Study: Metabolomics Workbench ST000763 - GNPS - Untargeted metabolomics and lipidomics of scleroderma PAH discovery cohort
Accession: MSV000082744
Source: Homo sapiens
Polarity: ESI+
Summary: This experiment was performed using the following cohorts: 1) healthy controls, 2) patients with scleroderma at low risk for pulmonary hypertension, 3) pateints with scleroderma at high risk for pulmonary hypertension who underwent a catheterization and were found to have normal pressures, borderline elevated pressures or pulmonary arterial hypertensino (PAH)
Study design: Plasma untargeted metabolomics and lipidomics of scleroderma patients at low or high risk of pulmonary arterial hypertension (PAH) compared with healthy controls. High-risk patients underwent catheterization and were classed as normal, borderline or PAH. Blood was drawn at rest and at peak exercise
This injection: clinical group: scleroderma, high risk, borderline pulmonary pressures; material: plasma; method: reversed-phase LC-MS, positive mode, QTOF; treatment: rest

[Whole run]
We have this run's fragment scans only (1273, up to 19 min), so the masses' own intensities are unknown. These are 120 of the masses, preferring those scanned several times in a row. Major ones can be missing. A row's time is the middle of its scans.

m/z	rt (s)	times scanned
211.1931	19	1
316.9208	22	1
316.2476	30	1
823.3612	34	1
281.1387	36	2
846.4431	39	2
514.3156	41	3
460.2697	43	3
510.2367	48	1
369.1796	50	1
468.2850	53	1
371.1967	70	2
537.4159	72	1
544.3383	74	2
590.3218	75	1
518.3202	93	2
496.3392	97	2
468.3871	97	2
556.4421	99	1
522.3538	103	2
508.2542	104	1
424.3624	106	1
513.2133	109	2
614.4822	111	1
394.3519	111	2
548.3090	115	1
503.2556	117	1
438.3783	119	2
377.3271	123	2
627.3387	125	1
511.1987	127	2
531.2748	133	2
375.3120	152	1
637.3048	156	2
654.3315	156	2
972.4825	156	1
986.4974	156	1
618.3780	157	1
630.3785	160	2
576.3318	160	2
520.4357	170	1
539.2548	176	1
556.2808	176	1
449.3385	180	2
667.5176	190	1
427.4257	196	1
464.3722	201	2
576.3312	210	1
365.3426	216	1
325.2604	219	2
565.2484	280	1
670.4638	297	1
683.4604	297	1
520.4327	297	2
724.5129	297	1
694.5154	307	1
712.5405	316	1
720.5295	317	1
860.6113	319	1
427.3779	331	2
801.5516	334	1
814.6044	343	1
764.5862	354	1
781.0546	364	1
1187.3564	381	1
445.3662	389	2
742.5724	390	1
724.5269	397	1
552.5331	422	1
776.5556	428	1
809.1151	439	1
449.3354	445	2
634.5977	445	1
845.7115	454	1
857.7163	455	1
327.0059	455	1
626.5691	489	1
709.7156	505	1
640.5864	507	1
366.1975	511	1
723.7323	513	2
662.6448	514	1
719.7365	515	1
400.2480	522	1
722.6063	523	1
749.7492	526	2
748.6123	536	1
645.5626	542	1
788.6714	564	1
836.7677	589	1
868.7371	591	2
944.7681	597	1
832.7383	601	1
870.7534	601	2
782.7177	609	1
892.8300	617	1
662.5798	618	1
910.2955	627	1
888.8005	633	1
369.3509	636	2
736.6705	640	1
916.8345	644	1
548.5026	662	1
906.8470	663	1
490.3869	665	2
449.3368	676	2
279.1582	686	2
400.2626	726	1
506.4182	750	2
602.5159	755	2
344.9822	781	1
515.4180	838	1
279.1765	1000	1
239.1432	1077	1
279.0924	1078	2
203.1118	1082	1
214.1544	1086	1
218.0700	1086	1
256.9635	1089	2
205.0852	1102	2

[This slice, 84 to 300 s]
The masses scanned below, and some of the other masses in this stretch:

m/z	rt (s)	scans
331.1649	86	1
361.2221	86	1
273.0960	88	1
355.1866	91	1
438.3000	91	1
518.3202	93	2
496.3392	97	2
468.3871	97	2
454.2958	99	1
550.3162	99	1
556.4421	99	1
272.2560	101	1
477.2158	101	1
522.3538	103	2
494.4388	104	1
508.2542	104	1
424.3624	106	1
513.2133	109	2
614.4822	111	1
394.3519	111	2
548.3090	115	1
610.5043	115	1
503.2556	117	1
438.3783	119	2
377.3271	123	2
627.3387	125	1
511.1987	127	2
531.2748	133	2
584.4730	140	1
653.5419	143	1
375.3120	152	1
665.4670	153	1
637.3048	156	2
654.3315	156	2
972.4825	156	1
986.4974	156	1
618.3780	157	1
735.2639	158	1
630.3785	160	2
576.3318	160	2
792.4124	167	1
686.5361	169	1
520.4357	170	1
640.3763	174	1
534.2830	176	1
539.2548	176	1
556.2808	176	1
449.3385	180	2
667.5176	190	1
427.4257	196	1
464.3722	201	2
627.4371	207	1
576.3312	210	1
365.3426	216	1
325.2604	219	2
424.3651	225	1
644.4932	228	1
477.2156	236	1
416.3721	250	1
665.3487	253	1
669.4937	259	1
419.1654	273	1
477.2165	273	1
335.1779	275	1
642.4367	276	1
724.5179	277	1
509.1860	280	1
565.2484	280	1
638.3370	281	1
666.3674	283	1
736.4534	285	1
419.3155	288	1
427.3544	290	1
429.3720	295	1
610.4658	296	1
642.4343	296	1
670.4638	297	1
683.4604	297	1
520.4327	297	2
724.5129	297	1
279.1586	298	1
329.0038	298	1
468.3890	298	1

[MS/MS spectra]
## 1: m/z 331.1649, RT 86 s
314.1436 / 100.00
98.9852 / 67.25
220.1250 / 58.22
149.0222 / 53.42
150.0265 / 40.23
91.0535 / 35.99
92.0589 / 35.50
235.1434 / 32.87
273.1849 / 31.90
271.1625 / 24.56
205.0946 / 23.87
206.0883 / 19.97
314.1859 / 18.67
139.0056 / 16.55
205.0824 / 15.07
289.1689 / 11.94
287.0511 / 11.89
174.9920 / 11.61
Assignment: Tentative composition C18H23N2O4+.

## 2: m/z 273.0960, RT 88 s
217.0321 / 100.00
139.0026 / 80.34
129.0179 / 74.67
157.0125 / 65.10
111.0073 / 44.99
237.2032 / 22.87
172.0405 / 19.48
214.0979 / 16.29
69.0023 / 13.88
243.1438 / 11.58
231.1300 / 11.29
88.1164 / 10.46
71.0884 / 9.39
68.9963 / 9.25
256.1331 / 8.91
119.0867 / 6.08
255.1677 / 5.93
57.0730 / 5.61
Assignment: Tentative composition C12H17O7+.
Annotated peaks:
- 68.9963 = C3HO2+
- 111.0073 = C5H3O3+
- 129.0179 = C5H5O4+
- 157.0125 = C6H5O5+

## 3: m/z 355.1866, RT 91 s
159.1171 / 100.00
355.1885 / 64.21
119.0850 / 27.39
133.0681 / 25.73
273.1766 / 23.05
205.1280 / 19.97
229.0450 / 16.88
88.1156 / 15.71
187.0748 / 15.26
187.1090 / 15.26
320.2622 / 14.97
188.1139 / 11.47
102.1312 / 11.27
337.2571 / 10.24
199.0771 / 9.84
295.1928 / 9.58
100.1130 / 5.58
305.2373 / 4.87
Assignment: By mass alone: 159.1171 C12H15+, 119.0850 C9H11+, 100.1130 C6H14N+.

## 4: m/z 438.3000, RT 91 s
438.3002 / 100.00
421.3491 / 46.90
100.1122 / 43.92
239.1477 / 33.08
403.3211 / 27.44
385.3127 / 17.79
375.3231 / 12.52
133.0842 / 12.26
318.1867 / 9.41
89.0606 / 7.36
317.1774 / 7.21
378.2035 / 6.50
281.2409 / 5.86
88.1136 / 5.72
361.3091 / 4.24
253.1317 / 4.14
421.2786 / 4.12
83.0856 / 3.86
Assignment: By mass alone: 100.1122 C6H14N+, 89.0606 C4H9O2+, 83.0856 C6H11+.

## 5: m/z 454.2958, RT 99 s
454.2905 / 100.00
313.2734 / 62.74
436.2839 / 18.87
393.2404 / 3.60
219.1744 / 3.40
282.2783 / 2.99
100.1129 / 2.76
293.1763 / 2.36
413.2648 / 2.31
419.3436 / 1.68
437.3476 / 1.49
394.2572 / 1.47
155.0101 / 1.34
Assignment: A weak lead: LPE 16:0, C21H44NO7P, [M+H]+.
Annotated peaks:
- 100.1129 = C6H14N+
- 219.1744 = C15H23O+
- 282.2783 = C18H36NO+
- 313.2734 = C19H37O3+
- 393.2404 = C19H38O6P+
- 436.2839 = C21H43NO6P+
- 454.2905 = C21H45NO7P+ precursor

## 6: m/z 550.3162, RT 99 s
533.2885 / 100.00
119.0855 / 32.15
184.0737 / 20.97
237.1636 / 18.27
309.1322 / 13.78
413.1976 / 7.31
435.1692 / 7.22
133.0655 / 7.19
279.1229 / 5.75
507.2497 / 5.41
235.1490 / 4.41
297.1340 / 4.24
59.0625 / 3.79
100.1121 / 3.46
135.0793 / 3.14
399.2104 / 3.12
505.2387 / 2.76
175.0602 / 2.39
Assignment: Neutral losses: NH3 to 533.2885. Tentative formulas, best first: C33H44NO6+, score 0.60. Under C33H44NO6+: fragment formulas: 533.2885 C33H41O6+, 413.1976 C24H29O6+, 309.1322 C16H21O6+, 297.1340 C15H21O6+, 279.1229 C15H19O5+, 237.1636 C18H21+, 235.1490 C18H19+, 133.0655 C9H9O+, 119.0855 C9H11+.

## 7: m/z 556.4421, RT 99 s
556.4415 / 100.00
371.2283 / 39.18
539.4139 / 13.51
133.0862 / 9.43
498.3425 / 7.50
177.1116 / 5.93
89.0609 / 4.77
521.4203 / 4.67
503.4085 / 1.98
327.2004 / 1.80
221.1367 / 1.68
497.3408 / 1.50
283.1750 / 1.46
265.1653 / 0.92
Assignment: Tentatively Octaethylene glycol monododecyl ether, CCCCCCCCCCCCOCCOCCOCCOCCOCCOCCOCCOCCO or a related isomer (C28H58O9, [M+NH4]+).
Annotated peaks:
- 133.0862 = C6H13O3+
- 177.1116 = C8H17O4+
- 327.2004 = C14H31O8+
- 371.2283 = C16H35O9+
- 539.4139 = C28H59O9+
- 556.4415 = C28H62NO9+ precursor
Candidates for C28H58O9 [M+NH4]+, with the chance of each:
- 0.41 Octaethylene glycol monododecyl ether, CCCCCCCCCCCCOCCOCCOCCOCCOCCOCCOCCOCCO
- 0.59 other

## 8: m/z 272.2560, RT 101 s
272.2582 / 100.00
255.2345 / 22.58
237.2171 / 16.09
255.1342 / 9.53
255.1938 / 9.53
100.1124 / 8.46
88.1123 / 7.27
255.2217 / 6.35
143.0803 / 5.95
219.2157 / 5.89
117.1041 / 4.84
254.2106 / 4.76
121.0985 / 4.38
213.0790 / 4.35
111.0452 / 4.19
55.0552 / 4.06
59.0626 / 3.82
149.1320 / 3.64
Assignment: Tentative composition C16H34NO2+. This scan alone may not settle the call.

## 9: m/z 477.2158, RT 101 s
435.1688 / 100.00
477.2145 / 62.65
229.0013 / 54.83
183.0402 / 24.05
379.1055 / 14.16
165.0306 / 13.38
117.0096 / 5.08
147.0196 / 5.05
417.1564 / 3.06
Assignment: Tentative composition C22H39O7P2+.
Annotated peaks:
- 147.0196 = C5H8O3P+
- 165.0306 = C5H10O4P+
- 229.0013 = C5H11O6P2+
- 379.1055 = C15H25O7P2+
- 435.1688 = C19H33O7P2+
- 477.2145 = C22H39O7P2+ precursor

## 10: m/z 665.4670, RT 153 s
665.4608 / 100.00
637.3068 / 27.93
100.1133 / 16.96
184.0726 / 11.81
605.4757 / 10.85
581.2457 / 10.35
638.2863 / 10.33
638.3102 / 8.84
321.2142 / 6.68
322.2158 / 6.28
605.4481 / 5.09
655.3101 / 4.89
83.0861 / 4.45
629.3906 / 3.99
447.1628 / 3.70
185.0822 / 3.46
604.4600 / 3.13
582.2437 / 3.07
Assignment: Neutral losses: C2H4O2 to 605.4481. By mass alone: 83.0861 C6H11+.

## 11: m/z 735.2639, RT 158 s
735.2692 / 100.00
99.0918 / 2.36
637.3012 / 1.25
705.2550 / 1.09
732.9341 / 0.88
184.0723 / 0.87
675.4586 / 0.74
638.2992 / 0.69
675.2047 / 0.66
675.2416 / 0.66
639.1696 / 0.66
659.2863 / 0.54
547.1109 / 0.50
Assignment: Neutral losses: CH2O to 705.2550, C2H4O2 to 675.2416. By mass alone: 99.0918 C5H11N2+.

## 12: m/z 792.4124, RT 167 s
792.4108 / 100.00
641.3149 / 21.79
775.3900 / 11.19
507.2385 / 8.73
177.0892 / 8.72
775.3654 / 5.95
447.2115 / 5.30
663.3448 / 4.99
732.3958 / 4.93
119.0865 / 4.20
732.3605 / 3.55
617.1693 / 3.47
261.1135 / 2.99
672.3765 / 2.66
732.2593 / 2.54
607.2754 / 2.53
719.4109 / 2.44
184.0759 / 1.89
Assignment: Neutral losses: NH3 to 775.3900, C2H4O2 to 732.3958. By mass alone: 119.0865 C9H11+.

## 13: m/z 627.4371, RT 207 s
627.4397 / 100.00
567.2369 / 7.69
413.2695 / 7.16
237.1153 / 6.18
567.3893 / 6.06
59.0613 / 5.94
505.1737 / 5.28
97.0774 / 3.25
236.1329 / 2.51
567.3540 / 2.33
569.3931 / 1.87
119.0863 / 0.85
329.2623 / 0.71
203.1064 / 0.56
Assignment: By mass alone: 119.0863 C9H11+, 59.0613 C2H7N2+.

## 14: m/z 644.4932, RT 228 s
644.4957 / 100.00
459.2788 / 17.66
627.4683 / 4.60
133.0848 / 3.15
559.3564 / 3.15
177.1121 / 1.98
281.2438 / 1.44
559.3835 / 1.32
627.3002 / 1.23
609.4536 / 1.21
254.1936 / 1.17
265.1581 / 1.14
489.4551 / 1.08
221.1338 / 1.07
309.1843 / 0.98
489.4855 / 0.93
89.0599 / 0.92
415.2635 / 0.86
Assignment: Tentative composition C32H70NO11+. This spectrum alone may not be enough to confirm it.
Annotated peaks:
- 89.0599 = C4H9O2+
- 177.1121 = C8H17O4+
- 221.1338 = C17H17+
- 265.1581 = C19H21O+
- 309.1843 = C21H25O2+
- 459.2788 = C20H43O11+
- 627.4683 = C32H67O11+
- 644.4957 = C32H70NO11+ precursor
Candidates for C32H66O11 [M+NH4]+, with the chance of each:
- 0.19 CCCCCCCCCCCCOCCOCCOCCOCCOCCOCCOCCOCCOCCOCCO
- 0.81 other

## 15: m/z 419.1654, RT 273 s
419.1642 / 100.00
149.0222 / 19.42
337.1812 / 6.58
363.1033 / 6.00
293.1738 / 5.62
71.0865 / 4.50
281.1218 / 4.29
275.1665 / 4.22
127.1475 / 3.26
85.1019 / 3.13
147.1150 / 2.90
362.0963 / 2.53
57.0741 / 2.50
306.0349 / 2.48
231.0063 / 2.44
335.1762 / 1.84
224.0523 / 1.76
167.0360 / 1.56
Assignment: Neutral losses: C4H8 to 363.1033. By mass alone: 127.1475 C9H19+, 85.1019 C6H13+, 71.0865 C5H11+.

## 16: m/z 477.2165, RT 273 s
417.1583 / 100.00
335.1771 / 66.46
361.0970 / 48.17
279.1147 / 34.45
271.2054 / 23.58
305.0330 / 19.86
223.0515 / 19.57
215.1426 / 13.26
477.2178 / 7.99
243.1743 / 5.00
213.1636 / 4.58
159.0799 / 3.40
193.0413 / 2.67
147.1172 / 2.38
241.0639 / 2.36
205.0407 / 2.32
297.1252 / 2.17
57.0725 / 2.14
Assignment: Tentative formulas, best first: C31H29N2O3+, score 0.09.

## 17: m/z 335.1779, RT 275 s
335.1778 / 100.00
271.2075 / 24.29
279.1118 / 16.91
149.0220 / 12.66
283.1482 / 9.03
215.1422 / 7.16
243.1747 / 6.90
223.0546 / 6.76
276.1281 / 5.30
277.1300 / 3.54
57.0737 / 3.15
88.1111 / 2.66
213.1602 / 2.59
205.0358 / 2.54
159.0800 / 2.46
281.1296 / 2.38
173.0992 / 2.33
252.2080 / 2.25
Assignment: Tentative composition C19H28O3P+. Possibly formed in the source.

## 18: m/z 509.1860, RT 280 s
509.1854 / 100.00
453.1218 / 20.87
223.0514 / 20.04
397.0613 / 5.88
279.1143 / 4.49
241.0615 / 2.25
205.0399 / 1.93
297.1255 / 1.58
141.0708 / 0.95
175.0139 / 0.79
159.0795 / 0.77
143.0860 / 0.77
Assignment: Reads as metal adduct ion.

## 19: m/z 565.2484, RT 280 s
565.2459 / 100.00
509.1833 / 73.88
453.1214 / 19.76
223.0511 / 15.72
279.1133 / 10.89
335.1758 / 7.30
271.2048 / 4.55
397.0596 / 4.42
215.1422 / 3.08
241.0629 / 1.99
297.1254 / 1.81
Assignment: Tentative composition C29H43O7P2+.
Annotated peaks:
- 215.1422 = C15H19O+
- 271.2048 = C19H27O+
- 397.0596 = C17H19O7P2+
- 453.1214 = C21H27O7P2+
- 509.1833 = C25H35O7P2+
- 565.2459 = C29H43O7P2+ precursor

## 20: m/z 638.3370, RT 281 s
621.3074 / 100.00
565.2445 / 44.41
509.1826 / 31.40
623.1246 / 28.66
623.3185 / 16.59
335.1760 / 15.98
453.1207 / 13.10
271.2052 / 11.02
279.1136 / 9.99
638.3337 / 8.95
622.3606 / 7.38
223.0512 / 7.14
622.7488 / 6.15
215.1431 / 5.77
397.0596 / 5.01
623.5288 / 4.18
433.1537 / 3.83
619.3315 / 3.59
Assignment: Tentative composition C33H54NO7P2+.
Annotated peaks:
- 215.1431 = C15H19O+
- 223.0512 = C11H12O3P+
- 271.2052 = C19H27O+
- 397.0596 = C17H19O7P2+
- 453.1207 = C21H27O7P2+
- 509.1826 = C25H35O7P2+
- 621.3074 = C33H51O7P2+
- 638.3337 = C33H54NO7P2+ precursor
Candidates for C33H50O7P2 [M+NH4]+, with the chance of each:
- 0.39 CC(C)(C)c1ccc(OP2OCC3(CO2)COP(=O)(Oc2ccc(C(C)(C)C)cc2C(C)(C)C)OC3)c(C(C)(C)C)c1
- 0.61 other

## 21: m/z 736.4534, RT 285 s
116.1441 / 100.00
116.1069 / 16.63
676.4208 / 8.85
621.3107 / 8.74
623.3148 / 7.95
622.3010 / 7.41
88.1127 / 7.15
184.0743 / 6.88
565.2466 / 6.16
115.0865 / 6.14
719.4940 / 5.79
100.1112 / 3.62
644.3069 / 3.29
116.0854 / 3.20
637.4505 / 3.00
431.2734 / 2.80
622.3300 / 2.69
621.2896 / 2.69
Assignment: By mass alone: 116.1441 C7H18N+, 115.0865 C5H11N2O+, 88.1127 C5H14N+.

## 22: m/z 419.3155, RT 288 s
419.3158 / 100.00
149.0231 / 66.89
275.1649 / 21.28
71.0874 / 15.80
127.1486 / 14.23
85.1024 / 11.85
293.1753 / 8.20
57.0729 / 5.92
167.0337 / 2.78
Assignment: Likely Diisononyl phthalate, CC(C)CCCCCCOC(=O)c1ccccc1C(=O)OCCCCCCC(C)C or a close isomer (C26H42O4, [M+H]+).
Annotated peaks:
- 127.1486 = C9H19+
- 149.0231 = C8H5O3+
- 167.0337 = C8H7O4+
- 275.1649 = C17H23O3+
- 293.1753 = C17H25O4+
- 419.3158 = C26H43O4+ precursor

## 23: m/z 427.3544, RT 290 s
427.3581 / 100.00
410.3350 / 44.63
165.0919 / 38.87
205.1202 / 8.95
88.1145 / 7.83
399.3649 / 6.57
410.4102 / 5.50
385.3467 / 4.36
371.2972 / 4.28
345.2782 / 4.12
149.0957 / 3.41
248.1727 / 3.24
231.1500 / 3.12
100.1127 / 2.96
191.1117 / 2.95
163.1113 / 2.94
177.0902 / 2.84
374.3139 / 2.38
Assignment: Tentative composition C29H47O2+. This scan alone may not settle the call.

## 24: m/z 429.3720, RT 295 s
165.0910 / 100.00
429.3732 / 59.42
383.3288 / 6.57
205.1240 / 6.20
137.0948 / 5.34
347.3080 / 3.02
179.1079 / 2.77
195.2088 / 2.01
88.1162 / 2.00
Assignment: Ion C29H49O2+, likely [M+H]+ of C29H48O2; structure open. Likely class: Prenol lipids.
Annotated peaks:
- 165.0910 = C10H13O2+
- 383.3288 = C27H43O+
- 429.3732 = C29H49O2+ precursor
Candidates for C29H48O2 [M+H]+, with the chance of each:
- 0.19 Cc1c(C)c2c(c(C)c1O)CCC(C)(C=CCC(C)CCCC(C)CCCC(C)C)O2
- 0.05 Cc1c(C)c2c(c(C)c1O)CCC(C)(CCCC(C)CCCC(C)CCC1CC1C)O2
- 0.04 C=C(C)C(CCC(C)CCCC(C)C)CCC1(C)CCc2c(C)c(O)c(C)c(C)c2O1
- 0.03 CCCCCCCCCCCCCC=CCC1(C)CCc2c(C)c(O)c(C)c(C)c2O1
- 0.69 other

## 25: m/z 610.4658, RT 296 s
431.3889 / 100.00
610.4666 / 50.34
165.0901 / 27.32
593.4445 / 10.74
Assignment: Tentatively Cc1c(C)c2c(c(C)c1OC1OC(CO)C(O)C(O)C1O)CCC(C)(CCCC(C)CCCC(C)CCCC(C)C)O2 or a related isomer (C35H60O7, [M+NH4]+).
Annotated peaks:
- 165.0901 = C10H13O2+
- 431.3889 = C29H51O2+
- 593.4445 = C35H61O7+
- 610.4666 = C35H64NO7+ precursor

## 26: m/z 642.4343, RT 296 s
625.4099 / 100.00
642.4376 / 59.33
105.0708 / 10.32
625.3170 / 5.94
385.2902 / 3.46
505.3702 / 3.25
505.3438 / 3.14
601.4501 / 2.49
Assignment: Tentative composition C38H60NO7+.
Annotated peaks:
- 105.0708 = C8H9+
- 625.4099 = C38H57O7+
- 642.4376 = C38H60NO7+ precursor
Candidates for C38H56O7 [M+NH4]+, with the chance of each:
- 0.10 CCCCCCCCCCCCCCCC(=O)OCC(O)C1OC(c2ccc(C)cc2)OC2COC(c3ccc(C)cc3)OC21 (in silico)
- 0.90 other

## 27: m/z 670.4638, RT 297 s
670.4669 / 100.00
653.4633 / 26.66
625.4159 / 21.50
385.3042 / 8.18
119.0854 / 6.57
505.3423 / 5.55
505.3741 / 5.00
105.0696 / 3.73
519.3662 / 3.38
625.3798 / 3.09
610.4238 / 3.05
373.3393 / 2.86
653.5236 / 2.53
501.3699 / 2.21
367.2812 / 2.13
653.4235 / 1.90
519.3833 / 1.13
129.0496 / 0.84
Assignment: By mass alone: 119.0854 C9H11+, 105.0696 C8H9+.

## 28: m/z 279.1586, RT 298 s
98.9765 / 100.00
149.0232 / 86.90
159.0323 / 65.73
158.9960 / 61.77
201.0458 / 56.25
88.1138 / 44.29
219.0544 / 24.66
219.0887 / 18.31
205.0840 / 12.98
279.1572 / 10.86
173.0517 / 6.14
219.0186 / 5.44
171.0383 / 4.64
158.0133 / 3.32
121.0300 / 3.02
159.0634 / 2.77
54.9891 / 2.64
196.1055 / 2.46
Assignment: Likely calcium adduct ion: CaC10H27N2O4+.

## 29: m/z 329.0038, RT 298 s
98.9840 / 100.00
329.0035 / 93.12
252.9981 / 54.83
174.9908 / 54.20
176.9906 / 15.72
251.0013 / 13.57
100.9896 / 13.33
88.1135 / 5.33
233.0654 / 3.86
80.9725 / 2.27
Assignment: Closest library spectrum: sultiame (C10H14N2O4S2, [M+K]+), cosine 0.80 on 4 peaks; too weak to name it.

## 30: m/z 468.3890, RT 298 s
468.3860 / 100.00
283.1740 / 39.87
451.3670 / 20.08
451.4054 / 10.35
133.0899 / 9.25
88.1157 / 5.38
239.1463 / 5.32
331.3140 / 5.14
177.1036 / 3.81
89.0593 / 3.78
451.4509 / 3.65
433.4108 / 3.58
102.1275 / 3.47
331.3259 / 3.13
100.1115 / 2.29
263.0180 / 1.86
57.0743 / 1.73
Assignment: By mass alone: 102.1275 C6H16N+, 100.1115 C6H14N+, 89.0593 C4H9O2+.

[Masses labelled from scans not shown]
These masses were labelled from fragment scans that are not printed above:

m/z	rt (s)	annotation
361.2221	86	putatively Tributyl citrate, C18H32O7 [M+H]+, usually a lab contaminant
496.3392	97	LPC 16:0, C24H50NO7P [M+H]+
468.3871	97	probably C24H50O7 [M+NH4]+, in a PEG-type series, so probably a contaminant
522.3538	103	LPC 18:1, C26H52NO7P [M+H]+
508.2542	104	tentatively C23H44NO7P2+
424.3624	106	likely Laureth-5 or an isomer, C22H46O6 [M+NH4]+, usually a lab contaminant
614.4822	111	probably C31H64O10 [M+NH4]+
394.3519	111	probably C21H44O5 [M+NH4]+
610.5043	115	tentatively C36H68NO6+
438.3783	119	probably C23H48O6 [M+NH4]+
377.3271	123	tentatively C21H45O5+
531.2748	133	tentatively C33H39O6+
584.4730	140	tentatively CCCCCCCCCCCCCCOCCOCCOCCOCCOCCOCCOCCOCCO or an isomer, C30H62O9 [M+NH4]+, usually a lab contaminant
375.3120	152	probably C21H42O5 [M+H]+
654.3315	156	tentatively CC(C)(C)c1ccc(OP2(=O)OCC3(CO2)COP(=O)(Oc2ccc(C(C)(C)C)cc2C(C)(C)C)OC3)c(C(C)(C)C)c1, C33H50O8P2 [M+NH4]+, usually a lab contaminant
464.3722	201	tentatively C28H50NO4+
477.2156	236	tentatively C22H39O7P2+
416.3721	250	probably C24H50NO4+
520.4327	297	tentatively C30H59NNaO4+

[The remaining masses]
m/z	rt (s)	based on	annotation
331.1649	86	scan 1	tentatively C18H23N2O4+
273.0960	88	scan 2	tentatively C12H17O7+
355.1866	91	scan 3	no label
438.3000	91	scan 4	no label
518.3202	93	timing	probably [M+Na]+ of the molecule that gives 496.3392 (LPC 16:0)
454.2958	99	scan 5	tentatively LPE 16:0, C21H44NO7P [M+H]+
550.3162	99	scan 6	no label
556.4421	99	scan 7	tentatively Octaethylene glycol monododecyl ether or an isomer, C28H58O9 [M+NH4]+, usually a lab contaminant
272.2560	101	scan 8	tentatively C16H34NO2+
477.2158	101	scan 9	tentatively C22H39O7P2+
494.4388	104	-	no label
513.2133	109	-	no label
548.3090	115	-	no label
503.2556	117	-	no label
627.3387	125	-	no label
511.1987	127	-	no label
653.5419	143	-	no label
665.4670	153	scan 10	no label
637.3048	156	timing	probably [M+H]+ of the molecule that gives 654.3315 (C33H50O8P2), usually a lab contaminant
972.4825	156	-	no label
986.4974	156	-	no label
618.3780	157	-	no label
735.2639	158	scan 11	no label
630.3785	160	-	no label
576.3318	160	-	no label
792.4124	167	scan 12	no label
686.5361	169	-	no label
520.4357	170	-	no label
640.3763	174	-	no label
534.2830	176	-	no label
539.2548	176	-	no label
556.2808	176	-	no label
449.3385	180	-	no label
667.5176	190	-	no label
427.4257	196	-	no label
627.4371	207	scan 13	no label
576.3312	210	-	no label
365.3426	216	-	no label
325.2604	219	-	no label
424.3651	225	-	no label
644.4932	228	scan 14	tentatively C32H70NO11+
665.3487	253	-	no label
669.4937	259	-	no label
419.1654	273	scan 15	no label
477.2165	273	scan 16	no label
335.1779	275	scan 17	tentatively C19H28O3P+
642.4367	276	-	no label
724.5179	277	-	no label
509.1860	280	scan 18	probably a metal adduct ion
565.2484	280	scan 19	tentatively C29H43O7P2+
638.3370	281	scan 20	tentatively C33H54NO7P2+
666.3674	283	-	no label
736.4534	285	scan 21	no label
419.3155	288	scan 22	likely Diisononyl phthalate or an isomer, C26H42O4 [M+H]+, usually a lab contaminant
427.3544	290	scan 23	tentatively C29H47O2+
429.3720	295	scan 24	probably C29H48O2 [M+H]+
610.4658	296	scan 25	tentatively Cc1c(C)c2c(c(C)c1OC1OC(CO)C(O)C(O)C1O)CCC(C)(CCCC(C)CCCC(C)CCCC(C)C)O2 or an isomer, C35H60O7 [M+NH4]+
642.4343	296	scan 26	tentatively C38H60NO7+
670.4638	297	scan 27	no label
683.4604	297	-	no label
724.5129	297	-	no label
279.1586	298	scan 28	probably a calcium adduct ion
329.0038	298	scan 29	no label
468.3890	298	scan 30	no label

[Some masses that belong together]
- At 97 s, 2 masses probably come from one molecule, LPC 16:0 (C24H50NO7P): 496.3392 [M+H]+ and 518.3202 [M+Na]+.
- At 156 s, 2 masses probably come from one molecule, tentatively CC(C)(C)c1ccc(OP2(=O)OCC3(CO2)COP(=O)(Oc2ccc(C(C)(C)C)cc2C(C)(C)C)OC3)c(C(C)(C)C)c1 (C33H50O8P2), usually a lab contaminant: 654.3315 [M+NH4]+ and 637.3048 [M+H]+.